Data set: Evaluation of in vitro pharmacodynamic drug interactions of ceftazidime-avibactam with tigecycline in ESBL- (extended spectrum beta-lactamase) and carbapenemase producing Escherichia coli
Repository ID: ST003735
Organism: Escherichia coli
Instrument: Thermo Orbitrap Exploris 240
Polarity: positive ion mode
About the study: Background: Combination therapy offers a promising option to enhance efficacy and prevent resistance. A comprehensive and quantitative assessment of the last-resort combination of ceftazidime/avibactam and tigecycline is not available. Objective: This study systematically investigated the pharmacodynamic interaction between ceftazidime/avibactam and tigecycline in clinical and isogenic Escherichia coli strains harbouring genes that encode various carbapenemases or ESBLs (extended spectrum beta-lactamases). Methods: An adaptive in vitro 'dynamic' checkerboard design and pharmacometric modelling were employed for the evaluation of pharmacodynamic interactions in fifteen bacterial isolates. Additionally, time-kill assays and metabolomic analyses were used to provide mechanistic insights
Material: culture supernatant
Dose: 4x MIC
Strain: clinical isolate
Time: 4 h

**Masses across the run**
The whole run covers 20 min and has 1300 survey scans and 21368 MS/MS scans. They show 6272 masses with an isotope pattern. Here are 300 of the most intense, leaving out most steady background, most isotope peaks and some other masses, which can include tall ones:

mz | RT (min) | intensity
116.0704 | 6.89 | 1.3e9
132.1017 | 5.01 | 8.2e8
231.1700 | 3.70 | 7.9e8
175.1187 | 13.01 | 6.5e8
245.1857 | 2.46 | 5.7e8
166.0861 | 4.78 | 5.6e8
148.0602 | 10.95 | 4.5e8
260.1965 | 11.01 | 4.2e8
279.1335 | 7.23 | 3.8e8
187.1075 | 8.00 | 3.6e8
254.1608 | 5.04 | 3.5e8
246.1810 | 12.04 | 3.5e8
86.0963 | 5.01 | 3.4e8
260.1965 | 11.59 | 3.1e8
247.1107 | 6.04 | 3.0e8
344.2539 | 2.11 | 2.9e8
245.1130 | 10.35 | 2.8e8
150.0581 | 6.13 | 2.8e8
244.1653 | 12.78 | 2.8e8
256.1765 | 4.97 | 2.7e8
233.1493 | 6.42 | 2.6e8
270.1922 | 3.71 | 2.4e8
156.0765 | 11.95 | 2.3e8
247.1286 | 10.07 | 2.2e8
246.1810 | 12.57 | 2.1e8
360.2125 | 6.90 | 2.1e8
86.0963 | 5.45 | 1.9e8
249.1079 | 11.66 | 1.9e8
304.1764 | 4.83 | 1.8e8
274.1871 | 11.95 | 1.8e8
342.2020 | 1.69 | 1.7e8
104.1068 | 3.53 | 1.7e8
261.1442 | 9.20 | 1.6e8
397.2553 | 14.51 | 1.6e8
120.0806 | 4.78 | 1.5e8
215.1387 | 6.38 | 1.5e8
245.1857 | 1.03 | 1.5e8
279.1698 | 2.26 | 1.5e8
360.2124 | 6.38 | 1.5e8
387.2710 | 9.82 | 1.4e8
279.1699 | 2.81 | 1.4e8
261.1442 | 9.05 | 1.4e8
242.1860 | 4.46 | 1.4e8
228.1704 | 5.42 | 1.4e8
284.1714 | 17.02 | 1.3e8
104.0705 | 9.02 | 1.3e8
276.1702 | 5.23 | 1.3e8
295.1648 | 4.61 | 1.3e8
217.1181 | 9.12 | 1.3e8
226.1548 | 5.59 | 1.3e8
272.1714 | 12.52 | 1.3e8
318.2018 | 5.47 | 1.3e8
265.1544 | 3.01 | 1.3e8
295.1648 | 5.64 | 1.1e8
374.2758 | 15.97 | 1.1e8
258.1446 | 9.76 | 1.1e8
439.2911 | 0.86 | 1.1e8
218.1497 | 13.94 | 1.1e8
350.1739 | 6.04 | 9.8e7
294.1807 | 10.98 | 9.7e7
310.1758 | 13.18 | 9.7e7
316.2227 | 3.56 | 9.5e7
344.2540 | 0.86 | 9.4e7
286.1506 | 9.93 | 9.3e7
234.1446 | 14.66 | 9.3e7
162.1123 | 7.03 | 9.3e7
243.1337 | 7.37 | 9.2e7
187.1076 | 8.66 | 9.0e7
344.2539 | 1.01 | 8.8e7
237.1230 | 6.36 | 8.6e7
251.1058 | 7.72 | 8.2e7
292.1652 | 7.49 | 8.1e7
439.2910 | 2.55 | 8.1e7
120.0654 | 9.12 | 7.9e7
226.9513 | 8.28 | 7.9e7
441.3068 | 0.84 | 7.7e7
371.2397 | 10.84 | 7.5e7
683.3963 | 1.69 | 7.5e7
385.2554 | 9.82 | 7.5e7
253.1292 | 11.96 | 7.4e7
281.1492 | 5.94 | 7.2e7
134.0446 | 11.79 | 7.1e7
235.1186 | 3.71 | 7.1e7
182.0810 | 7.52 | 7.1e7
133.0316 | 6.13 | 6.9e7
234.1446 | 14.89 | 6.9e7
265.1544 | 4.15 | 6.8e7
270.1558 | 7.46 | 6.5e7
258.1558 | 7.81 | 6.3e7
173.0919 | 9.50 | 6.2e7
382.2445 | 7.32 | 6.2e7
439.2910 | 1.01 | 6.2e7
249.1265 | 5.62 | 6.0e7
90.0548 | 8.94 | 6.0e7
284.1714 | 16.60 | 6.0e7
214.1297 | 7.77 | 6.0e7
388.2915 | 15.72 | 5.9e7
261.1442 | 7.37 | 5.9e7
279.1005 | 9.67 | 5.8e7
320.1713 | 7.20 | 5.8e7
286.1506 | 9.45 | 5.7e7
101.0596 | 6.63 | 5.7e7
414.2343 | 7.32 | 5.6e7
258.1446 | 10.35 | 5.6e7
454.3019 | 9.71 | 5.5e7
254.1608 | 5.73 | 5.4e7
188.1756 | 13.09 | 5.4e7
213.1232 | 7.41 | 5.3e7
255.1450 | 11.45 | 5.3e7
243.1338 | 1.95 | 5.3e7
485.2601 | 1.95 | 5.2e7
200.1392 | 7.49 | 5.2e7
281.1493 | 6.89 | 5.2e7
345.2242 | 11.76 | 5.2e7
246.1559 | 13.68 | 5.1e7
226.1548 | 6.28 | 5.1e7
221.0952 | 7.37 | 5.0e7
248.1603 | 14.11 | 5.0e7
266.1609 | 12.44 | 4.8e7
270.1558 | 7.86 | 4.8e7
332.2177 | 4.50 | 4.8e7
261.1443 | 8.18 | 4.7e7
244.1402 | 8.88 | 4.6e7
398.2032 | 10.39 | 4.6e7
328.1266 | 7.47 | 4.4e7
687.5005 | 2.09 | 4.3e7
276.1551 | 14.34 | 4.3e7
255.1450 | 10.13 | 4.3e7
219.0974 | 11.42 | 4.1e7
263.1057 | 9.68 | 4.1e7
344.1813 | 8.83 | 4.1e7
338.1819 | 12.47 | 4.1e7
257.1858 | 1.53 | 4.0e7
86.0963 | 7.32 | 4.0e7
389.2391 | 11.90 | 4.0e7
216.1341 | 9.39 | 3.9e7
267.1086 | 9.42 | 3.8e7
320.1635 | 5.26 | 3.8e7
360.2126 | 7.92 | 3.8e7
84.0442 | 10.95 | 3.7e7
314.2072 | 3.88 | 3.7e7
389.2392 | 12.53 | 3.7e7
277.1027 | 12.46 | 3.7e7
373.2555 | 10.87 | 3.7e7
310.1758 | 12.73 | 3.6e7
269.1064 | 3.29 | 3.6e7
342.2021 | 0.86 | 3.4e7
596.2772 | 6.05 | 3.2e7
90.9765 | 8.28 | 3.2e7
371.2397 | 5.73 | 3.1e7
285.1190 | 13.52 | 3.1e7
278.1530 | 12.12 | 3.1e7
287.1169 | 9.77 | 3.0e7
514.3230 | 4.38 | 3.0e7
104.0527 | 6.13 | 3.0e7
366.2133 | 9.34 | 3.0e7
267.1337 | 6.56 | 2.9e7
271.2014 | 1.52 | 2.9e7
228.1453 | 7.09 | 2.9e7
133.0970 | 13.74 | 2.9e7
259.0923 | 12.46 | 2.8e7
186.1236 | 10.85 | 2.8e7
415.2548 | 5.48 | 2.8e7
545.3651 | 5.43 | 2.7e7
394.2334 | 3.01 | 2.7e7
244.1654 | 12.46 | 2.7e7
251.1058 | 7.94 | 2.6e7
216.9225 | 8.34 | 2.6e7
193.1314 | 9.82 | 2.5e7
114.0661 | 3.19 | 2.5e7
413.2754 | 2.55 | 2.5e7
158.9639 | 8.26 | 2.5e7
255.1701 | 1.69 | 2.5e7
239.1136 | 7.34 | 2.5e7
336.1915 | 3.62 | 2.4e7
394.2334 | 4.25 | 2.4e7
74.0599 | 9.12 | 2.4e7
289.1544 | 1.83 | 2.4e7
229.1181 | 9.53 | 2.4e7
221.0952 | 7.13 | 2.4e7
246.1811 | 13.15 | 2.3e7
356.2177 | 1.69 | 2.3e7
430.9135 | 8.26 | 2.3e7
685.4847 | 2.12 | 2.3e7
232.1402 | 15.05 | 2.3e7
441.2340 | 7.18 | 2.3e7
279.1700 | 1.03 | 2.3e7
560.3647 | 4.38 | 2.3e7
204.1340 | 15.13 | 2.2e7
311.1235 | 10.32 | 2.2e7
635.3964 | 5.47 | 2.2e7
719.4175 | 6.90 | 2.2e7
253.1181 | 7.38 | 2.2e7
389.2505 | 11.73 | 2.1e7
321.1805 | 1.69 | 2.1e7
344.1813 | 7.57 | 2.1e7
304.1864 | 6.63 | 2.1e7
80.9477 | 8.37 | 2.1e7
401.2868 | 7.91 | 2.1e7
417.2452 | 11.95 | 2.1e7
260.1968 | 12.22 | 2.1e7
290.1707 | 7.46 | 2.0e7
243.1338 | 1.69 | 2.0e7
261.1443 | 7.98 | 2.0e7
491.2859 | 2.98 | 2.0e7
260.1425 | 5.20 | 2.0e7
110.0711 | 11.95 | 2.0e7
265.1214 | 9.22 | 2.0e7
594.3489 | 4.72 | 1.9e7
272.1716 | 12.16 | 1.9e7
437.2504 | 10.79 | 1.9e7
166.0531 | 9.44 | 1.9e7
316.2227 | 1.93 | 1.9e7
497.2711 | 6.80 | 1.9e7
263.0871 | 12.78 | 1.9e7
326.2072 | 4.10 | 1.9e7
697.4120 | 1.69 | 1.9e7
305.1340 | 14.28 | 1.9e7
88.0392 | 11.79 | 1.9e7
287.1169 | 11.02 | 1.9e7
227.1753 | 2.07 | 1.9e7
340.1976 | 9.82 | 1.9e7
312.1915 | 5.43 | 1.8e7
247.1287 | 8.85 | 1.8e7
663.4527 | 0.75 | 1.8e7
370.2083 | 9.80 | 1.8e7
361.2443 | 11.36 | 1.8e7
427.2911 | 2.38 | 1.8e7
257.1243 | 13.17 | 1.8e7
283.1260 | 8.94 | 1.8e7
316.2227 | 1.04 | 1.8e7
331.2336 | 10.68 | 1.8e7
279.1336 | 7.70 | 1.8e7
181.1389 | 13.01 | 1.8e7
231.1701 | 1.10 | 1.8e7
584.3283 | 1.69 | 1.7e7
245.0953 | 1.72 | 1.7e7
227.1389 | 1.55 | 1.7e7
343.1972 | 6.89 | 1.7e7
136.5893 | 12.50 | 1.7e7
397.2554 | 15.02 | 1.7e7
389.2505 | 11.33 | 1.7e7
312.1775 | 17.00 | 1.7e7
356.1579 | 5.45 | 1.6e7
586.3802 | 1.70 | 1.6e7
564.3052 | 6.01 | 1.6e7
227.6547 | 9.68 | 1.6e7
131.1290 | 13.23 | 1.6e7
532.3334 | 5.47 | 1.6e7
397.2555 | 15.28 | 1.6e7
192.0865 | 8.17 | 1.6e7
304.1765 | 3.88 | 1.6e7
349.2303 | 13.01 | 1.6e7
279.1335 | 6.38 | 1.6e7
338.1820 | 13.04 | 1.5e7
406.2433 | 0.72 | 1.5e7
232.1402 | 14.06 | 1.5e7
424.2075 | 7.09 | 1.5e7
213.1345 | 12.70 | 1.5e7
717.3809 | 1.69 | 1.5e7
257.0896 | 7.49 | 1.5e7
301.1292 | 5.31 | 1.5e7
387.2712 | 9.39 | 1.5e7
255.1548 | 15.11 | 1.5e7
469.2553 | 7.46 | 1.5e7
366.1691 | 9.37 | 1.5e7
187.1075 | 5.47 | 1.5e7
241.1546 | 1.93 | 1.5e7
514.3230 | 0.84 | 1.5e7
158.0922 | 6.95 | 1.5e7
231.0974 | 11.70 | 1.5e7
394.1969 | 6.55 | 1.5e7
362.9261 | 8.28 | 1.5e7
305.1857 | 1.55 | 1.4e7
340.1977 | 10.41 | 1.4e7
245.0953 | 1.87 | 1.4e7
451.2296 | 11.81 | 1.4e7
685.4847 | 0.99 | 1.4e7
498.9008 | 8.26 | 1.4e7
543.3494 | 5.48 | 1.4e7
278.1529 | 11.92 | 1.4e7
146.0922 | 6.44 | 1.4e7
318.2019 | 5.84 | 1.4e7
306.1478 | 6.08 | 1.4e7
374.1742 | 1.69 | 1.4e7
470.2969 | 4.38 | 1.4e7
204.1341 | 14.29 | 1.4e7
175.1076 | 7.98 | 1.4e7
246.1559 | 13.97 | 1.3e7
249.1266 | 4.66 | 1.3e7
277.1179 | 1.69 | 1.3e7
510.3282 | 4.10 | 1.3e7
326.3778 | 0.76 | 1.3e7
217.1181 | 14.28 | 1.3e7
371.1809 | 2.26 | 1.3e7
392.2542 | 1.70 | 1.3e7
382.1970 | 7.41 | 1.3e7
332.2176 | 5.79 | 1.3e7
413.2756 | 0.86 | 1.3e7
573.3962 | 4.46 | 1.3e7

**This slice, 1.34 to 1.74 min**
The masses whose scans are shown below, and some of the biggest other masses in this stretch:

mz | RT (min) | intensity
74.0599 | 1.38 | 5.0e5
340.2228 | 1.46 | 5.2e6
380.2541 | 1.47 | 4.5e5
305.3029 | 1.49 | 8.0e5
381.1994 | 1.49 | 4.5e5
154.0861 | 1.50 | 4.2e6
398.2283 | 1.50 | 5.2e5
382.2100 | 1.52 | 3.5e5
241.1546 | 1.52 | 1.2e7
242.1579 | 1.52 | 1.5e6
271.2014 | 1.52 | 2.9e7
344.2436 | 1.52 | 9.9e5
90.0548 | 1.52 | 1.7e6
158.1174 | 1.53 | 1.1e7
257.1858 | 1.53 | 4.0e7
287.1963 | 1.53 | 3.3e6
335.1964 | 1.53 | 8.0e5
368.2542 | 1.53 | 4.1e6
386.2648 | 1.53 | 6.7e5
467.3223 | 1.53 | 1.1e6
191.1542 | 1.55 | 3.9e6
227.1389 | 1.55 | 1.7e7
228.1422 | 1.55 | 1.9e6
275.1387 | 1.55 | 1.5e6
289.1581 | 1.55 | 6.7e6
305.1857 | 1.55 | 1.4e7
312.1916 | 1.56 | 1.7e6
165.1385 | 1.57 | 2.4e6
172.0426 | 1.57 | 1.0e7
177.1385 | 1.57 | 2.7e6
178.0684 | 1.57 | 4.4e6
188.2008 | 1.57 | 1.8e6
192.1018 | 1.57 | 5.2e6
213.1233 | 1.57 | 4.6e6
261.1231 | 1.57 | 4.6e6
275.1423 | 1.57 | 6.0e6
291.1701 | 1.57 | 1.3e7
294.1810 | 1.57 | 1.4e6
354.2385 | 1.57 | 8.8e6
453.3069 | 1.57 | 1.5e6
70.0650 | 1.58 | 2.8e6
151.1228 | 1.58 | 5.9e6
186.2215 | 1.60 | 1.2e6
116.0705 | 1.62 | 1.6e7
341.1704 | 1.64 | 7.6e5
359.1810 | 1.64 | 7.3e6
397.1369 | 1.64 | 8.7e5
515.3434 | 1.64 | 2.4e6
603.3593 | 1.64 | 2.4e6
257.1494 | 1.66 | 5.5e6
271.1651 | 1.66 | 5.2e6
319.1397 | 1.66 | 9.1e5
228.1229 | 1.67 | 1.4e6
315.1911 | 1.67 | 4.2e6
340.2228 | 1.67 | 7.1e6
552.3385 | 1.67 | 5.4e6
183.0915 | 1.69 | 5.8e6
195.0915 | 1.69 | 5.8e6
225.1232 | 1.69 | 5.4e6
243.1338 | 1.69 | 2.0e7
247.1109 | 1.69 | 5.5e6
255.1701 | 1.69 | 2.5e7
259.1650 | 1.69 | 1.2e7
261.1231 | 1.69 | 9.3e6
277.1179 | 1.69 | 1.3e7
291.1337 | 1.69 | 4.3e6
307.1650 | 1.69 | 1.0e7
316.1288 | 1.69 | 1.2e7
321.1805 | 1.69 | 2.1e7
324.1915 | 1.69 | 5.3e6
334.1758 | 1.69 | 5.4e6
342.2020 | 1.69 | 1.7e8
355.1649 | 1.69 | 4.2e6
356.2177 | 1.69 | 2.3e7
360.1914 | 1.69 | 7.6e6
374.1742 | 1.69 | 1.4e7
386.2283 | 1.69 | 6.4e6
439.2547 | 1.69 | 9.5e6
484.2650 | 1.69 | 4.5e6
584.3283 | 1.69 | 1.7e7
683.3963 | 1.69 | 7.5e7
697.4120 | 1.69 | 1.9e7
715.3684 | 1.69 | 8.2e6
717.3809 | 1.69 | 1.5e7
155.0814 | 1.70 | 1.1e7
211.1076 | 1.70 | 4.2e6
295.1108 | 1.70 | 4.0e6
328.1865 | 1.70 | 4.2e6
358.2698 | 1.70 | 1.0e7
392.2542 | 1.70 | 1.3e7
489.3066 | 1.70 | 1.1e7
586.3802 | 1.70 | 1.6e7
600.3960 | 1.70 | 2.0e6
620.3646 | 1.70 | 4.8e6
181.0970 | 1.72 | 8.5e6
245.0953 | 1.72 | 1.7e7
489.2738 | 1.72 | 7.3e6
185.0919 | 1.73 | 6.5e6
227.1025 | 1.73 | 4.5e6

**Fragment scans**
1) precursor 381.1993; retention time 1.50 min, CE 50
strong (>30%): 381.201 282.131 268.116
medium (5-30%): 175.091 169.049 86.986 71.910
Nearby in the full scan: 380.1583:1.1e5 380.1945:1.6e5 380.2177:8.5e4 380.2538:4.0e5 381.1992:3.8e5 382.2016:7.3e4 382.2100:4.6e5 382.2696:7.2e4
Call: Fragment formulas: 282.131 C12H21NNaO5+, 268.116 C11H19NNaO5+, 169.049 C8H9O4+. Ion formula C17H30N2NaO6+; adduct and structure open. Class: Carboxylic acids and derivatives.

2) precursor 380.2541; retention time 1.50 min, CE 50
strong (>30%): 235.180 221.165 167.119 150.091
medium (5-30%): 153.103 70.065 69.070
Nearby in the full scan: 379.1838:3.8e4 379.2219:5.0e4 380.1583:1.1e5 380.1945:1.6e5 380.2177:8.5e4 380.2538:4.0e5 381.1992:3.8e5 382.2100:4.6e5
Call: Best ion formula, uncertain: C20H34N3O4+.

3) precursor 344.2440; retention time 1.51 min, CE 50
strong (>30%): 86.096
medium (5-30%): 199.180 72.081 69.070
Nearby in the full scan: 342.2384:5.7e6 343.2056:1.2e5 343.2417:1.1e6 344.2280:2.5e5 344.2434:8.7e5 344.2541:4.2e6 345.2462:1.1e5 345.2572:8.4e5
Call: Small ions: 86.096 C5H12N+, 72.081 C4H10N+, 69.070 C5H9+. Often a marker: 86.096 (leucine or isoleucine immonium); isomers are possible. The spectrum may be mixed.

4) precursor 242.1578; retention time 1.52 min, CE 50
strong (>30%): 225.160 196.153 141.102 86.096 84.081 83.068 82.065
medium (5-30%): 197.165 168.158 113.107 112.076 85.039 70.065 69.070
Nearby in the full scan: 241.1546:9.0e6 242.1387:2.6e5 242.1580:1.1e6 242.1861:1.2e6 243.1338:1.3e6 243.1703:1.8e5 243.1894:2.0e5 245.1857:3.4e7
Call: Mass differences fit CH2O2 to 196.153. Ion formula C12H21N2O3+; adduct and structure open. Class: Carboxylic acids and derivatives. What was isolated is the M+1 isotope of that ion. The spectrum may be mixed.

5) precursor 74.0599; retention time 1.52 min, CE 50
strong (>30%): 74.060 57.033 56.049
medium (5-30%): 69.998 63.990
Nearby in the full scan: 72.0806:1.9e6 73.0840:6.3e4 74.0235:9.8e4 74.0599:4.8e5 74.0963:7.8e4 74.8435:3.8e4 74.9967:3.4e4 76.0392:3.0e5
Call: Mass differences fit NH3 to 57.033, H2O to 56.049. C3H8NO+; most likely C3H7NO as [M+H]+. No structure assigned.
Candidates for C3H7NO [M+H]+, with the chance of each:
  Aminoacetone, CC(=O)CN, p=15%
  Propanamide, CCC(N)=O, p=9%
  2-aminoprop-2-en-1-ol, C=C(N)CO, p=8%
  other, p=68%

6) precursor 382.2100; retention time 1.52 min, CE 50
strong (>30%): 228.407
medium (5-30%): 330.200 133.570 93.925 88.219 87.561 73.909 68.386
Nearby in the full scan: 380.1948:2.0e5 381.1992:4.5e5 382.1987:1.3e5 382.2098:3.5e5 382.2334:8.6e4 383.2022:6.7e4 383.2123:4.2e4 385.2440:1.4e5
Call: Ion formula C17H33KN3O4+; adduct and structure open. Another ion of the same compound would help confirm this. Some main peaks are unassigned, so the spectrum may be mixed.

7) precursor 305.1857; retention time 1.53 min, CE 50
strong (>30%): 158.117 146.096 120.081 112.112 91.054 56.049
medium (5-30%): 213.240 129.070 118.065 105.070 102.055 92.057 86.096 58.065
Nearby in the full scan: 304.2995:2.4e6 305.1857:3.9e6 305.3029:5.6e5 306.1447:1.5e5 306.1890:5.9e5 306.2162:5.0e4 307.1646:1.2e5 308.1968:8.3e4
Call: Best ion formula, uncertain: C17H25N2O3+. Class: Carboxylic acids and derivatives.
Candidates, with the chance of each:
  Ethylaminobenzylmethylcarbonyl group, CCCCC(C(=O)O)N1CCNC(Cc2ccccc2)C1=O as [M+H]+, p=22%
  CC(C)CC(NCCNC(Cc1ccccc1)C(=O)O)C(=O)O as [M+H-H2O]+ (in silico), p=4%
  other, p=74%

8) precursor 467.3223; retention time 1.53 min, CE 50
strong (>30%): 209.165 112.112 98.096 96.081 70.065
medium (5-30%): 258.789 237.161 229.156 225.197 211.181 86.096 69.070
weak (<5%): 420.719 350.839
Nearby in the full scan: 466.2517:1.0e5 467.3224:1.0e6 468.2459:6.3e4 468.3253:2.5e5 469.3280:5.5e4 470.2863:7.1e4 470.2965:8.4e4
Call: Candidate ion formulas, none certain: C24H43N4O5+, score 0.79. If right, neutral C24H42N4O5, [M+H]+. Under C24H43N4O5+: fragment formulas: 211.181 C12H23N2O+, 209.165 C12H21N2O+, 112.112 C7H14N+, 98.096 C6H12N+, 96.081 C6H10N+, 70.065 C4H8N+.

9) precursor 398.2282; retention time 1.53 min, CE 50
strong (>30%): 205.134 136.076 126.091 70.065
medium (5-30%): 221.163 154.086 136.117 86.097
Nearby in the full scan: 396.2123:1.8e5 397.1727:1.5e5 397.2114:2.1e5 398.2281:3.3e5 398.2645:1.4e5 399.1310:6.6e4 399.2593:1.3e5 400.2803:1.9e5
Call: Best ion formula, uncertain: C19H32N3O6+.
Candidates for C19H31N3O6 [M+H]+, with the chance of each:
  CCCNC(=O)C1OC1C(=O)NC(C(=O)N1CCCC1C(=O)OC)C(C)CC, p=10%
  other, p=90%

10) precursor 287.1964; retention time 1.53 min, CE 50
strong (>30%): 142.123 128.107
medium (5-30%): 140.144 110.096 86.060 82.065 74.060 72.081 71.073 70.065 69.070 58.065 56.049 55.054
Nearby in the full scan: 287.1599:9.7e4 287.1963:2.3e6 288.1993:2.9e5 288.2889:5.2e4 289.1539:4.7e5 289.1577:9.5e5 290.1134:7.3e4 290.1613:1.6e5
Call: Fragment formulas: 142.123 C8H16NO+, 128.107 C7H14NO+, 110.096 C7H12N+, 86.060 C4H8NO+, 74.060 C3H8NO+, 69.070 C5H9+. C14H27N2O4+; most likely C14H26N2O4 as [M+H]+. No structure assigned. Class: Carboxylic acids and derivatives.

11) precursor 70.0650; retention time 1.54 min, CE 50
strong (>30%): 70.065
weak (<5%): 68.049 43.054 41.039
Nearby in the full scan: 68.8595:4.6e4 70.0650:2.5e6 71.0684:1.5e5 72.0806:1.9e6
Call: Mass differences fit HCN to 43.054. Ion formula C4H8N+; adduct and structure open. Possibly formed in the source.

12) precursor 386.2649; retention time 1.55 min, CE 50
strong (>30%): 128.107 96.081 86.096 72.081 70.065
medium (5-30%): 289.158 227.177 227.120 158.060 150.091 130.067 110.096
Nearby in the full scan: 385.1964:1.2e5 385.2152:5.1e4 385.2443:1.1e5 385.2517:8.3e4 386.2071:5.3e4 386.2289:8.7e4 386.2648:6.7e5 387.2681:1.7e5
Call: Assigned product ions: 150.091 C9H12NO+, 128.107 C7H14NO+, 96.081 C6H10N+, 86.096 C5H12N+, 72.081 C4H10N+, 70.065 C4H8N+. Best ion formula, uncertain: C19H36N3O5+.

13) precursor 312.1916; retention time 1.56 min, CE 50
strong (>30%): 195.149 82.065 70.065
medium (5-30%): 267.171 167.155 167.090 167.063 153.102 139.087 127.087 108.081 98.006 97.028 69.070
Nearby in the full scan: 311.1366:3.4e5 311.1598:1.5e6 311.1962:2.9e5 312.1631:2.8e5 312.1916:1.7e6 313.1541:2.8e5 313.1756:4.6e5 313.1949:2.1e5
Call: Mass differences fit CH3NO to 267.171. Best ion formula, uncertain: C15H26N3O4+.

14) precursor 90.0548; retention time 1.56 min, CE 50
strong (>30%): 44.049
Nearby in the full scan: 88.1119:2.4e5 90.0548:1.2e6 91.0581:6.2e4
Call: Mass differences fit CH2O2 to 44.049. C3H8NO2+; most likely C3H7NO2 as [M+H]+. No structure assigned. A better scan would help confirm this.
Candidates for C3H7NO2 [M+H]+, with the chance of each:
  Alanine, CC(N)C(=O)O, p=31%
  Sarcosine, CNCC(=O)O, p=3%
  beta-Alanine, NCCC(=O)O, p=3%
  other, p=63%

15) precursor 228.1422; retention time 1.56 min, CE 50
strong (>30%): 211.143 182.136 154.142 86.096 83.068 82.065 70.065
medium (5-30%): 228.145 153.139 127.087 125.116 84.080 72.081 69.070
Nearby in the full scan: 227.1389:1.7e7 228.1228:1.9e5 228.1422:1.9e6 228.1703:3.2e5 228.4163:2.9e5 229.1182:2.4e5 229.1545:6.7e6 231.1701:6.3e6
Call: Mass differences fit CH2O2 to 182.136, C2H2O3 to 154.142. C11H19N2O3+; most likely C11H18N2O3 as [M+H]+. No structure assigned. Class: Carboxylic acids and derivatives. What was isolated is the M+1 isotope of that ion.

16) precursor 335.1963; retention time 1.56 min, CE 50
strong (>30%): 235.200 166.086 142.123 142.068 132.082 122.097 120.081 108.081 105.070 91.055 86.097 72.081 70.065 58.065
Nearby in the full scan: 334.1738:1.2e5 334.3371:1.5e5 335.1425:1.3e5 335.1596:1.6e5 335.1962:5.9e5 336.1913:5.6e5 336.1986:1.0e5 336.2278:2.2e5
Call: C18H27N2O4+; most likely C18H26N2O4 as [M+H]+. No structure assigned.

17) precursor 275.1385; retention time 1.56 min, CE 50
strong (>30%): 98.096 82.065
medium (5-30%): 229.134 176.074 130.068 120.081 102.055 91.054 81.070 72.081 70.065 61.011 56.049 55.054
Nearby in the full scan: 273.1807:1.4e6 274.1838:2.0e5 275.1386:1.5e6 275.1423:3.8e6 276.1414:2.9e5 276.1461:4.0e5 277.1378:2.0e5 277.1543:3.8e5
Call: C15H19N2O3+; most likely C15H18N2O3 as [M+H]+. No structure assigned. A better scan would help confirm this. The spectrum may be mixed.

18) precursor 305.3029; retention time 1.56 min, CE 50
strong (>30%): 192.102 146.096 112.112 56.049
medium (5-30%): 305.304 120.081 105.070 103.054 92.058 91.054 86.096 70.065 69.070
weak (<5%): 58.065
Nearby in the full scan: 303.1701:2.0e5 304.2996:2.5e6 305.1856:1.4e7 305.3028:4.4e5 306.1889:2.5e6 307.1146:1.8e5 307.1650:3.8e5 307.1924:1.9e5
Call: Ion formula C21H38N+; adduct and structure open. Class: Benzene and substituted derivatives. What was isolated is the M+1 isotope of that ion. The spectrum may be mixed.

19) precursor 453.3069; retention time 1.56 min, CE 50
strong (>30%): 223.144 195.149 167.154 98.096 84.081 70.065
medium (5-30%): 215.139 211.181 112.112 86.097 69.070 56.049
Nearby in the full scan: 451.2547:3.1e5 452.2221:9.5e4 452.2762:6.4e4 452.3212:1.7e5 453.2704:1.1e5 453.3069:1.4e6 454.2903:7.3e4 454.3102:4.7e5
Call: Best ion formula, uncertain: C23H41N4O5+.

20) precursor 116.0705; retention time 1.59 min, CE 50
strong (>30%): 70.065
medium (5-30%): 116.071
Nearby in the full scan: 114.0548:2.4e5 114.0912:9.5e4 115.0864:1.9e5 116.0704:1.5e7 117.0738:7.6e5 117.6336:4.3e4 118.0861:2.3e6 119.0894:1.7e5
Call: Mass differences fit CH2O2 to 70.065. C5H10NO2+; most likely C5H9NO2 as [M+H]+. No structure assigned. Class: Carboxylic acids and derivatives. A better scan would help confirm this.
Candidates for C5H9NO2 [M+H]+, with the chance of each:
  Proline, O=C(O)C1CCCN1, p=33%
  other, p=67%

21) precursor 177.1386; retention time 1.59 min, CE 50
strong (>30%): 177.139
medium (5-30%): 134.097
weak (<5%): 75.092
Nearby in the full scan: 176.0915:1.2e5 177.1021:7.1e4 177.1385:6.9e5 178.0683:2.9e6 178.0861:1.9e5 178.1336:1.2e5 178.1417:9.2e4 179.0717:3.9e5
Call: C11H17N2+; most likely C11H16N2 as [M+H]+. No structure assigned. A better scan would help confirm this.

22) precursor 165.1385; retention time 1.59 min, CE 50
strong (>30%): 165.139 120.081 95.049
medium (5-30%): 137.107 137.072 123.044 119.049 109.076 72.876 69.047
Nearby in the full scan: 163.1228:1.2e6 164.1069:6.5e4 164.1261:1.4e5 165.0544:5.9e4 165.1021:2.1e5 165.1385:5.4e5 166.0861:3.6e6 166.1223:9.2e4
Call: Mass differences fit C2H4 to 137.107, C2H7N to 120.081, C4H8 to 109.076. Best ion formula, uncertain: C10H17N2+.

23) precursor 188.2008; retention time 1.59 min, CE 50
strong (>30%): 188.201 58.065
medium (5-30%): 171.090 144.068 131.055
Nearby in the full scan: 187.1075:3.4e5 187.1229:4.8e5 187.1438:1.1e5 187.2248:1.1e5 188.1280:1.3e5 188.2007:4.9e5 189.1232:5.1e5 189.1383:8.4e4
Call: C11H26NO+; most likely C11H25NO as [M+H]+. No structure assigned.
Candidates for C11H25NO [M+H]+, with the chance of each:
  CCCCC(CC)COCCCN, p=35%
  other, p=65%

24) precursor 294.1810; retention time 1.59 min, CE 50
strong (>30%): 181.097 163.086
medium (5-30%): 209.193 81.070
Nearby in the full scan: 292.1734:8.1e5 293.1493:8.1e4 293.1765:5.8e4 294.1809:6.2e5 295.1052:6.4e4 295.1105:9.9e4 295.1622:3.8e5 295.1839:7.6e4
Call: C15H24N3O3+; most likely C15H23N3O3 as [M+H]+. No structure assigned. A better scan would help confirm this.

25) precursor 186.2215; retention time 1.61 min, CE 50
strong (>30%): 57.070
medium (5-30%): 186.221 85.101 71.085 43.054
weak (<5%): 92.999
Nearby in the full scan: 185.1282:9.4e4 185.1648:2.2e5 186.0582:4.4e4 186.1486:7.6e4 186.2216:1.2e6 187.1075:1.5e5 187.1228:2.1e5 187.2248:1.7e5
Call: Ion formula C12H28N+; adduct and structure open. Class: Organonitrogen compounds. Possibly formed in the source.

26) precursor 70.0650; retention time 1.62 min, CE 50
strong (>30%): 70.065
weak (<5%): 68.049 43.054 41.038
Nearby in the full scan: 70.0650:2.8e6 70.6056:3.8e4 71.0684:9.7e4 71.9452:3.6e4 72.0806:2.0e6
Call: Mass differences fit HCN to 43.054. Ion formula C4H8N+; adduct and structure open.

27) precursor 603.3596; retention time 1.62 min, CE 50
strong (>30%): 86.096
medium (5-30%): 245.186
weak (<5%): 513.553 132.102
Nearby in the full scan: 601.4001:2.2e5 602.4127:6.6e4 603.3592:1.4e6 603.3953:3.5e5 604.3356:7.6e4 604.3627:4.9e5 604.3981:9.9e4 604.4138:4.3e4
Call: Candidate ion formulas, none certain: C28H51N4O10+, score 0.59. If right, neutral C28H50N4O10, [M+H]+. Under C28H51N4O10+: fragment formulas: 245.186 C12H25N2O3+, 86.096 C5H12N+.

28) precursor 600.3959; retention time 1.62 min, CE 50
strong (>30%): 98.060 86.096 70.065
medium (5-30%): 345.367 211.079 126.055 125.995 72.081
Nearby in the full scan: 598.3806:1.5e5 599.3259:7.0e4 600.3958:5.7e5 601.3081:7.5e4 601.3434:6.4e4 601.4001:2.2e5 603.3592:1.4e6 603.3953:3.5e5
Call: Small ions: 126.055 C6H8NO2+, 98.060 C5H8NO+, 86.096 C5H12N+, 72.081 C4H10N+, 70.065 C4H8N+. Often a marker: 86.096 (leucine or isoleucine immonium), 70.065 (proline immonium); isomers are possible.

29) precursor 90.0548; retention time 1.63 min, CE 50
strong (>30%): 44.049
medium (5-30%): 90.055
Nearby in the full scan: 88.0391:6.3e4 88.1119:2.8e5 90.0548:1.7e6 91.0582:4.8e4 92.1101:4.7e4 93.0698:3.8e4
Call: Mass differences fit CH2O2 to 44.049. C3H8NO2+; most likely C3H7NO2 as [M+H]+. No structure assigned. Class: Carboxylic acids and derivatives. A better scan would help confirm this.
Candidates for C3H7NO2 [M+H]+, with the chance of each:
  Alanine, CC(N)C(=O)O, p=46%
  Sarcosine, CNCC(=O)O, p=12%
  other, p=42%

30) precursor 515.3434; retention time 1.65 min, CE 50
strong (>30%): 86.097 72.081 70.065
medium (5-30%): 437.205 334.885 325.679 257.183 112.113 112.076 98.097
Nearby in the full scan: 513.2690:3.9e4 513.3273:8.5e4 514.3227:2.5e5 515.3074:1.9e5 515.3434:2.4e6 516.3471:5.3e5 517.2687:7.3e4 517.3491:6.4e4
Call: Small ions: 112.076 C6H10NO+, 98.097 C6H12N+, 86.097 C5H12N+, 72.081 C4H10N+, 70.065 C4H8N+. Often a marker: 86.097 (leucine or isoleucine immonium), 70.065 (proline immonium); isomers are possible.

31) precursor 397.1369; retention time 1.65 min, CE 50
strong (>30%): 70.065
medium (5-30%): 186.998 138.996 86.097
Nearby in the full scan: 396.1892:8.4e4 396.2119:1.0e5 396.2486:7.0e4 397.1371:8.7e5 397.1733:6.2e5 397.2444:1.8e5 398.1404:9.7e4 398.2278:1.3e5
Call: C16H26KN2O7+; most likely C16H26N2O7 as [M+K]+. No structure assigned. Another ion of the same compound would help confirm this.

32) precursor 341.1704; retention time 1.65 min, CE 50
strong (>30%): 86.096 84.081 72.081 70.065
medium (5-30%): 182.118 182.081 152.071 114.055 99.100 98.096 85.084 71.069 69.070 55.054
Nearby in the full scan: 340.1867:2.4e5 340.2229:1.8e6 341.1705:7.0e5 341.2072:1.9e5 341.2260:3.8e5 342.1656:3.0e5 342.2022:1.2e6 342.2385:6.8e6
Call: Best ion formula, uncertain: C16H25N2O6+.

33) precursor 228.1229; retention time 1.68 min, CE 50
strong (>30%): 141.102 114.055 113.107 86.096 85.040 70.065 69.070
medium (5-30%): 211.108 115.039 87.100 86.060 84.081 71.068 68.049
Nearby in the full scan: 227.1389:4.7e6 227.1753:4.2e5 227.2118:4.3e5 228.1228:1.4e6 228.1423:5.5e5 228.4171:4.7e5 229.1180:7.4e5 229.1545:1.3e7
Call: Ion formula C11H18NO4+; adduct and structure open. Another ion of the same compound would help confirm this.

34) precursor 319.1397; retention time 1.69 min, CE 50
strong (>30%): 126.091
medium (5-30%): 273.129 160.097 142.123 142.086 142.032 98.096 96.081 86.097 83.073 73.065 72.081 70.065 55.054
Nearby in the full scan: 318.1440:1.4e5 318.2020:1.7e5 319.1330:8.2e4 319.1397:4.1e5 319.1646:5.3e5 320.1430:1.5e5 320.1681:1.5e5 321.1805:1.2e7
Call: Best ion formula, uncertain: C15H19N4O4+. This spectrum alone may not be enough to confirm it. The spectrum may be mixed.

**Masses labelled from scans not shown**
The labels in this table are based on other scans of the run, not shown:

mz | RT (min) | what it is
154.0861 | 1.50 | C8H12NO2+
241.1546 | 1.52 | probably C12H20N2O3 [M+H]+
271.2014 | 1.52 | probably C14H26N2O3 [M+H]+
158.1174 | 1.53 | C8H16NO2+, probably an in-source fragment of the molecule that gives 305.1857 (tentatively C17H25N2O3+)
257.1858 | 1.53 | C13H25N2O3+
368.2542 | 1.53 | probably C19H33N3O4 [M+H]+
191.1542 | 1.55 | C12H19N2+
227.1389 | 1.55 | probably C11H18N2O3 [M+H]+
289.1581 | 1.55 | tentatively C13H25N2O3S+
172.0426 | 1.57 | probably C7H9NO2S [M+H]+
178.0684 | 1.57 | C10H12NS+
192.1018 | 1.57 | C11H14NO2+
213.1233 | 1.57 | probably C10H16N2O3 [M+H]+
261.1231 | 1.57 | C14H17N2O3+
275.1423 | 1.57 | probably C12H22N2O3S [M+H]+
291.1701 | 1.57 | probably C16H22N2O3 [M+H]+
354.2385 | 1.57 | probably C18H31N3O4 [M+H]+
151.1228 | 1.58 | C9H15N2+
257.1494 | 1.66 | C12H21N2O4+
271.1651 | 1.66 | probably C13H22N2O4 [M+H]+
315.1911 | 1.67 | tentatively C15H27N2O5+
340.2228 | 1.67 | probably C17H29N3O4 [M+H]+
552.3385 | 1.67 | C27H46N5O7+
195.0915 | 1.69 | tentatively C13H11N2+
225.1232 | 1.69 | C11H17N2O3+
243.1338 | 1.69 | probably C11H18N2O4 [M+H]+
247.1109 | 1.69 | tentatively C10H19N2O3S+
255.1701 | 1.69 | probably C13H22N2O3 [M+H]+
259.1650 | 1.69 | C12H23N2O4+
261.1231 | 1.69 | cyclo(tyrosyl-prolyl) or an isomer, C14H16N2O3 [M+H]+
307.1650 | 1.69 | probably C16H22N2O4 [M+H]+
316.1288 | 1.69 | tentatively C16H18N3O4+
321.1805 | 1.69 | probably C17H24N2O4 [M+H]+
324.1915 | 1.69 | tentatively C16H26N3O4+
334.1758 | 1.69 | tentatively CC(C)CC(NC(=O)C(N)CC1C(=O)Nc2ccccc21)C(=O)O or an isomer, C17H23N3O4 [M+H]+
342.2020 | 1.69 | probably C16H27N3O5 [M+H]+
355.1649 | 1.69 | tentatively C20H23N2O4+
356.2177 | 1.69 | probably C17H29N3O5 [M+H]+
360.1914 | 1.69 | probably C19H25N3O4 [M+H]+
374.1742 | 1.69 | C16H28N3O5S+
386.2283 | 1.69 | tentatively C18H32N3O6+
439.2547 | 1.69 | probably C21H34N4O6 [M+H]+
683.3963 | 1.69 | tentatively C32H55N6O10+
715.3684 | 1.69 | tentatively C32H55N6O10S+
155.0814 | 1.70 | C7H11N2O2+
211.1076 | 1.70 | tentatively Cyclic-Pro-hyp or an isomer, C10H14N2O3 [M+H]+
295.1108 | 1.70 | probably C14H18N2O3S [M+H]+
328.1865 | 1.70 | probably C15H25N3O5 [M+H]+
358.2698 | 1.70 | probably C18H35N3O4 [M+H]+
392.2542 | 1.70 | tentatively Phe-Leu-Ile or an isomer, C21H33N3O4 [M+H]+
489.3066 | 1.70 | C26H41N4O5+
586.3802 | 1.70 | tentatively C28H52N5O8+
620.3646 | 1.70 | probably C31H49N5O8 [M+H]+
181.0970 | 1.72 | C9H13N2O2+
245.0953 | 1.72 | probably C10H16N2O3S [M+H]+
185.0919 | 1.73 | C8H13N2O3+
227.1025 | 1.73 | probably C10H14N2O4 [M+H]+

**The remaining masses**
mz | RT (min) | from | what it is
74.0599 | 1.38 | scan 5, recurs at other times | probably C3H7NO [M+H]+ (perhaps background, or a peak's tail)
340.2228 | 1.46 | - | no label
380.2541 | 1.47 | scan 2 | tentatively C20H34N3O4+
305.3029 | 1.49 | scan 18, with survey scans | probably an isotope peak of 304.2995
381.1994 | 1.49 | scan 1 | C17H30N2NaO6+
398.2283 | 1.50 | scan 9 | tentatively C19H32N3O6+
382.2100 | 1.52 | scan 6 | probably C17H33KN3O4+ (the spectrum may be mixed)
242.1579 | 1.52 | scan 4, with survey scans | probably an isotope peak of 241.1546
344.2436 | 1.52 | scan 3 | no label
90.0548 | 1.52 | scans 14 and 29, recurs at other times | probably C3H7NO2 [M+H]+ (perhaps background, or a peak's tail)
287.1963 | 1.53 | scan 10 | probably C14H26N2O4 [M+H]+
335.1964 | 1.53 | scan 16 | probably C18H26N2O4 [M+H]+
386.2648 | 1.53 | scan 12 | tentatively C19H36N3O5+
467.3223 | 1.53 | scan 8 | no label
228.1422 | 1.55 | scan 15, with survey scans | probably an isotope peak of 227.1389
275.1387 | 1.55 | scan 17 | probably C15H18N2O3 [M+H]+ (the spectrum may be mixed)
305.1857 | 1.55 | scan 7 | tentatively C17H25N2O3+
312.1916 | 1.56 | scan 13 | tentatively C15H26N3O4+
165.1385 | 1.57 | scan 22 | tentatively C10H17N2+
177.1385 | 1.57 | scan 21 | probably C11H16N2 [M+H]+
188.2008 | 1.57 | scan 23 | probably C11H25NO [M+H]+
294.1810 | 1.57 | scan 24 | probably C15H23N3O3 [M+H]+
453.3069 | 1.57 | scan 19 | tentatively C23H41N4O5+
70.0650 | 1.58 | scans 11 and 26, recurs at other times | C4H8N+ (perhaps background, or a peak's tail)
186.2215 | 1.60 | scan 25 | C12H28N+
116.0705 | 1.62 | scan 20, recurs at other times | probably C5H9NO2 [M+H]+ (perhaps background, or a peak's tail)
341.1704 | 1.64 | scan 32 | tentatively C16H25N2O6+
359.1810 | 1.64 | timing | probably [M+H]+ of the molecule that gives 397.1369 (C16H26N2O7)
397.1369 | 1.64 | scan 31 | probably C16H26N2O7 [M+K]+
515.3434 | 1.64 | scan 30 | no label
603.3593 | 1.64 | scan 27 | no label
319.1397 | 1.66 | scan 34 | tentatively C15H19N4O4+ (the spectrum may be mixed)
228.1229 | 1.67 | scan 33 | probably C11H18NO4+
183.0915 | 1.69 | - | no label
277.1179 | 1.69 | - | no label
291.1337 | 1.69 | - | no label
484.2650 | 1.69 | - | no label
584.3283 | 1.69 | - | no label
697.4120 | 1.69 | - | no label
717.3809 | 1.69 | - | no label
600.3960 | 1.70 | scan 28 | no label
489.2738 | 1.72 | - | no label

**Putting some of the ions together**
- At 1.64 min, 2 masses probably come from one molecule, C16H26N2O7: 397.1369 [M+K]+ and 359.1810 [M+H]+.